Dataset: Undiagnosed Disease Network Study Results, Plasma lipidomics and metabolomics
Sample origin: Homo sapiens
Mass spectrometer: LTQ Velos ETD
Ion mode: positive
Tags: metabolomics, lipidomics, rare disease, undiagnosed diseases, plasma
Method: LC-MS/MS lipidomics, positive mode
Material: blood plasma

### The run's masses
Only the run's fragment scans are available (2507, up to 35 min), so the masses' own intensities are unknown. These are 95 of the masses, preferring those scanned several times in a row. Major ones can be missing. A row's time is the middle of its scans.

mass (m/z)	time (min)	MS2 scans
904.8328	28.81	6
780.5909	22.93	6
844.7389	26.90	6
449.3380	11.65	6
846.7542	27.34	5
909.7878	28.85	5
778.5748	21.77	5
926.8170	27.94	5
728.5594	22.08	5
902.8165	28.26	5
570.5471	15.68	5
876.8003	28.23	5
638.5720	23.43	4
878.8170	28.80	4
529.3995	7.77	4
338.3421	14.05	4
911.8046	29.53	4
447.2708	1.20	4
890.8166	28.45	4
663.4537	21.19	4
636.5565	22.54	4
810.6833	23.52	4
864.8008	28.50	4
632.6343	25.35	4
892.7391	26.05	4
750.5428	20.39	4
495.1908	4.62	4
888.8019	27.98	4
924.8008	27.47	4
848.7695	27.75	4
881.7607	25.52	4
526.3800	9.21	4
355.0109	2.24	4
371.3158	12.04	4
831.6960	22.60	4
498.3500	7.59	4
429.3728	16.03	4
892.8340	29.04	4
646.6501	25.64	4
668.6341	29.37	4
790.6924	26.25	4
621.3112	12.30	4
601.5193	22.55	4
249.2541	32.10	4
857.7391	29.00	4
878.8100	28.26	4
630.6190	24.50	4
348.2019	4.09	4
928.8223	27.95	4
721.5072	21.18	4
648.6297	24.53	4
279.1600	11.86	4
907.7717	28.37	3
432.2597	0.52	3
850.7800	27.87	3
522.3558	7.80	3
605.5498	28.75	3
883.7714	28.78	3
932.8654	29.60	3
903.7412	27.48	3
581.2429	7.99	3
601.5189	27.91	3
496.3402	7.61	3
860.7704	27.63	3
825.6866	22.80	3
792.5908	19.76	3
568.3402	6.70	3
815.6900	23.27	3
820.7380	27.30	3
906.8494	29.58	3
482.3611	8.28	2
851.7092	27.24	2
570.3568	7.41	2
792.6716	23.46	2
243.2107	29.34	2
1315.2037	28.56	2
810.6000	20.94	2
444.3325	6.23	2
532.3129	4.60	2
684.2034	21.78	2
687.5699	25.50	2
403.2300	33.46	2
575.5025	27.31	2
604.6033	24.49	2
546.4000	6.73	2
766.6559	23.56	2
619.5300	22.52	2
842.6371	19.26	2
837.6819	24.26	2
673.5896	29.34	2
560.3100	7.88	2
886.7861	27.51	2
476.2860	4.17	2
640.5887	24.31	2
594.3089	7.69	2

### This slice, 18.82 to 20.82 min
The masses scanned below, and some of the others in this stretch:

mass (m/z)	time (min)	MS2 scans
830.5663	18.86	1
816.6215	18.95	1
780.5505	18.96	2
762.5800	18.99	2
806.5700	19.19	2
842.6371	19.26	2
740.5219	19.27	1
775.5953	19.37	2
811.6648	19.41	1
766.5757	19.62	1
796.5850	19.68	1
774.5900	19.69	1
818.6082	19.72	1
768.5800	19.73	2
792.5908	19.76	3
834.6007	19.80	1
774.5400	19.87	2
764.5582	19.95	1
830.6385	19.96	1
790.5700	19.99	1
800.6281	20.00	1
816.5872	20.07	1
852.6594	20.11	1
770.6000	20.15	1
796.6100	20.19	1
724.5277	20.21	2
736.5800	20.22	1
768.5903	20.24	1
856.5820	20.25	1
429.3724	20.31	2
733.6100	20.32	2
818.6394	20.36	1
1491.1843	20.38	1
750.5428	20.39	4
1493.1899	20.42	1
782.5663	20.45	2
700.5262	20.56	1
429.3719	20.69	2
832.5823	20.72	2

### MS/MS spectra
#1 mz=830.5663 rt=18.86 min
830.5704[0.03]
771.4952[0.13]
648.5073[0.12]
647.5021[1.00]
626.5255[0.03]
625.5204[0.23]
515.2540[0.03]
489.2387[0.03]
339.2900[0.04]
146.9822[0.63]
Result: C46H82NNaO8P+; most likely C46H82NO8P as [M+Na]+. No structure assigned. Class: Glycerophospholipids.
Fragment ions: m/z 146.9822 C2H5NaO4P+; m/z 339.2900 C21H39O3+; m/z 771.4952 C43H73NaO8P+ (loss of C3H9N); m/z 830.5704 C46H82NNaO8P+ (precursor)

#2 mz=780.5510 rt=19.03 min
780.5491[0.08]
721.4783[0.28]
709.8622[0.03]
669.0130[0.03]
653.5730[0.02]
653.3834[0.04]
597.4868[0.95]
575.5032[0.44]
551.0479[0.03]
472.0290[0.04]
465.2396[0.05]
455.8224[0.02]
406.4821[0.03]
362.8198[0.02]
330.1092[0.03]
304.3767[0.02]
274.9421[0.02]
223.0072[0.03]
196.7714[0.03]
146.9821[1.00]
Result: C42H80NNaO8P+; most likely C42H80NO8P as [M+Na]+. No structure assigned. Class: Glycerophospholipids.
Fragment ions: m/z 146.9821 C2H5NaO4P+; m/z 465.2396 C23H39NaO6P+; m/z 721.4783 C39H71NaO8P+ (loss of C3H9N); m/z 780.5491 C42H80NNaO8P+ (precursor)

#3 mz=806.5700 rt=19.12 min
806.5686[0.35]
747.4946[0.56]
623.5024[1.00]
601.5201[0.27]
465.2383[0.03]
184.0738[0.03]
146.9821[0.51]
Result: Probably PC 36:3, C44H82NO8P, as [M+Na]+.
Fragment ions: m/z 146.9821 C2H5NaO4P+; m/z 747.4946 C41H73NaO8P+ (loss of C3H9N); m/z 806.5686 C44H82NNaO8P+ (precursor)

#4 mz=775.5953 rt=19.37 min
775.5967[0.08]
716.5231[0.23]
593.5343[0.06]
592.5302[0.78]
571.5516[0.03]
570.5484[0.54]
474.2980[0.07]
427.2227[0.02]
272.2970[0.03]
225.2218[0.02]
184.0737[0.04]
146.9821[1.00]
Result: Ion formula probably C42H84N2O8P+. A better scan would help confirm this.
Fragment ions: m/z 474.2980 C24H45NO6P+; m/z 592.5302 C37H70NO4+; m/z 716.5231 C39H75NO8P+ (loss of C3H9N); m/z 775.5967 C42H84N2O8P+ (precursor)

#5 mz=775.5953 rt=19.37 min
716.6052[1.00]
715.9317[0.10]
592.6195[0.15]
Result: Ion formula probably C42H84N2O8P+.

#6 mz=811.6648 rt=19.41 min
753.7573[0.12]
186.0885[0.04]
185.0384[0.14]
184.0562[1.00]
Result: Ion formula probably C47H92N2O6P+. A better scan would help confirm this. Much of the strong signal is not assigned to this ion.

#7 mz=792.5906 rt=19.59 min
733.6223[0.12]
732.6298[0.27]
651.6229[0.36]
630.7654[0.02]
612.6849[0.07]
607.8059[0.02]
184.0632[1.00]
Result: Ion formula probably C46H83NO7P+.

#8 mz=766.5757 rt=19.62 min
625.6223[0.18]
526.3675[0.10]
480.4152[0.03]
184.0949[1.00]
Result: Ion formula probably C44H81NO7P+. A better scan would help confirm this.

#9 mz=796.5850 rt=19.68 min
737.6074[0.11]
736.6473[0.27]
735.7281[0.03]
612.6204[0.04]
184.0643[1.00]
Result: Ion formula probably C45H83NO8P+. Class: Glycerophospholipids.

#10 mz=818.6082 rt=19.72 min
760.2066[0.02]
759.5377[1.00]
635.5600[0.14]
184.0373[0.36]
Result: Ion formula probably C48H85NO7P+. A better scan would help confirm this.

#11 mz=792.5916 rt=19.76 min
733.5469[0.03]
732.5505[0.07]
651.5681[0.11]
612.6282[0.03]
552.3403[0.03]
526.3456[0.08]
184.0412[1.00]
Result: Ion formula probably C46H83NO7P+. A better scan would help confirm this. Much of the strong signal is not assigned to this ion.

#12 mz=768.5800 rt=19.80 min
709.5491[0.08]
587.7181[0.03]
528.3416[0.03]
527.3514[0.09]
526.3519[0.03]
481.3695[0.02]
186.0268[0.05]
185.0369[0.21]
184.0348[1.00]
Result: Ion formula probably C44H81NO7P+. What was isolated is the M+2 isotope of that ion.

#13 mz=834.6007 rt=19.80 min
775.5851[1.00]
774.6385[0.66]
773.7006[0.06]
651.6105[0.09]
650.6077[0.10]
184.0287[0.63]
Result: Ion formula probably C48H85NO8P+. A better scan would help confirm this.
Fragment ions: m/z 184.0287 C8H9O3P+•; m/z 650.6077 C41H80NO4+; m/z 651.6105 C45H79O2+; m/z 775.5851 C46H82NO6P+•

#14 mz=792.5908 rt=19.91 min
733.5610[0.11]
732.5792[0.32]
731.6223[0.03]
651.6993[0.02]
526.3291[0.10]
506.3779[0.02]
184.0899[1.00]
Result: Ion formula probably C46H83NO7P+. A better scan would help confirm this.

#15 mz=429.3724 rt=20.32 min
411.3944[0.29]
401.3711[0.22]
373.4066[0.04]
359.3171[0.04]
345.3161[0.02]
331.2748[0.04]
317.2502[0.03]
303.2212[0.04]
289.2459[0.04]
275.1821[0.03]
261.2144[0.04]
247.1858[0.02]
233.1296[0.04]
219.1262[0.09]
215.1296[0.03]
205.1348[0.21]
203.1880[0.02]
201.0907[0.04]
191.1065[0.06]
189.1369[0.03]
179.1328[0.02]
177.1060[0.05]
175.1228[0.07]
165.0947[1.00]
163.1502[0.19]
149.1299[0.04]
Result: Ion formula C29H49O2+; adduct and structure open. A better scan would help confirm this. Much of the strong signal is not assigned to this ion.

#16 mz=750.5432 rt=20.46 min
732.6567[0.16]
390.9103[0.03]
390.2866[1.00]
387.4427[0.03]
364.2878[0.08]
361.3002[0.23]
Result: Ion formula C43H77NO7P+; adduct and structure open. A better scan would help confirm this.

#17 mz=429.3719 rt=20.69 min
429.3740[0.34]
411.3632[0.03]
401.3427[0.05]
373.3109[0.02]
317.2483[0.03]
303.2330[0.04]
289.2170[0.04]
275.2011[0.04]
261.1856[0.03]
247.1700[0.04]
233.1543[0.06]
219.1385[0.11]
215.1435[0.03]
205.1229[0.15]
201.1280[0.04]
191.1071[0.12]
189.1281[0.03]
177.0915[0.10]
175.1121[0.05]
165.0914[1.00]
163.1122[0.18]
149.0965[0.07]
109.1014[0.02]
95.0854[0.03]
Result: Ion formula C29H49O2+; adduct and structure open. Class: Prenol lipids.
Fragment ions: m/z 149.0965 C10H13O+; m/z 163.1122 C11H15O+; m/z 165.0914 C10H13O2+; m/z 175.1121 C12H15O+; m/z 177.0915 C11H13O2+; m/z 191.1071 C12H15O2+; m/z 201.1280 C14H17O+; m/z 205.1229 C13H17O2+; m/z 219.1385 C14H19O2+; m/z 233.1543 C15H21O2+; m/z 247.1700 C16H23O2+; m/z 289.2170 C19H29O2+; m/z 303.2330 C20H31O2+; m/z 401.3427 C27H45O2+ (loss of C2H4); m/z 429.3740 C29H49O2+ (precursor)

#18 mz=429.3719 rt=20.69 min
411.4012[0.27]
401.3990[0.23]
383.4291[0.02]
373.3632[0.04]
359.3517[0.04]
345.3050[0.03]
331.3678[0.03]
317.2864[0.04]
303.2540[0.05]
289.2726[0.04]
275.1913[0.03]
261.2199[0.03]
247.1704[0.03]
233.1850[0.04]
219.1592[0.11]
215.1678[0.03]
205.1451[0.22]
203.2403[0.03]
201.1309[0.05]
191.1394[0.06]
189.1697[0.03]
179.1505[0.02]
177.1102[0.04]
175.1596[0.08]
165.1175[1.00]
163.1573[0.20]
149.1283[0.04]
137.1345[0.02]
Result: Ion formula probably C29H49O2+. A better scan would help confirm this. Much of the strong signal is not assigned to this ion.

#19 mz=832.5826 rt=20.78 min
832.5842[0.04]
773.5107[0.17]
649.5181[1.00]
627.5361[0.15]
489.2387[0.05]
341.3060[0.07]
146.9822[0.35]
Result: Tentatively the lipid PC 38:4 (C46H84NO8P, [M+Na]+).
Fragment ions: m/z 146.9822 C2H5NaO4P+; m/z 341.3060 C21H41O3+; m/z 489.2387 C25H39NaO6P+; m/z 773.5107 C43H75NaO8P+ (loss of C3H9N); m/z 832.5842 C46H84NNaO8P+ (precursor)

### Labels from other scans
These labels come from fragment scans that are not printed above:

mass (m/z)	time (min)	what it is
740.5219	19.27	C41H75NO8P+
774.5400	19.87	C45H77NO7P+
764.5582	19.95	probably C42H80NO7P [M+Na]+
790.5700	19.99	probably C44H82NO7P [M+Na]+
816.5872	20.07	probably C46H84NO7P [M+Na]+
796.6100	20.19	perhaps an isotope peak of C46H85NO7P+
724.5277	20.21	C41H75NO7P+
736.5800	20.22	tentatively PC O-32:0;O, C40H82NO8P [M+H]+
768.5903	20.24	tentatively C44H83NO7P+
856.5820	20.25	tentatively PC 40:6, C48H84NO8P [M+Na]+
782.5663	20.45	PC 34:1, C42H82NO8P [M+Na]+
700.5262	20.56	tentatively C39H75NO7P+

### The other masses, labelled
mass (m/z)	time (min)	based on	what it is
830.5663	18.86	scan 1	probably C46H82NO8P [M+Na]+
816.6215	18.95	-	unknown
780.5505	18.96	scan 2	probably C42H80NO8P [M+Na]+
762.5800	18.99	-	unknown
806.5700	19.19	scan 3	likely PC 36:3, C44H82NO8P [M+Na]+
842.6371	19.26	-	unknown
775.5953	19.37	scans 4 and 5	tentatively C42H84N2O8P+
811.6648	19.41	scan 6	tentatively C47H92N2O6P+ (the spectrum may be mixed)
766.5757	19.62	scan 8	tentatively C44H81NO7P+
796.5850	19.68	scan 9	tentatively C45H83NO8P+
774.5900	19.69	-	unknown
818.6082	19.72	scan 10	tentatively C48H85NO7P+
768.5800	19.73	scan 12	perhaps an isotope peak of C44H81NO7P+
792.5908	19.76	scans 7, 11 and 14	tentatively C46H83NO7P+
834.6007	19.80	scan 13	tentatively C48H85NO8P+
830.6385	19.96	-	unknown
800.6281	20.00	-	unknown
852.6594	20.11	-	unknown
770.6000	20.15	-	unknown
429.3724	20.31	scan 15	probably C29H49O2+ (the spectrum may be mixed)
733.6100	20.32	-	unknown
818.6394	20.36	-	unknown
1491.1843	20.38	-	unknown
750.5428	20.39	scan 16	probably C43H77NO7P+
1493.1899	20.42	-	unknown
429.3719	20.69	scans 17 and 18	C29H49O2+
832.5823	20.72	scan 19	tentatively PC 38:4, C46H84NO8P [M+Na]+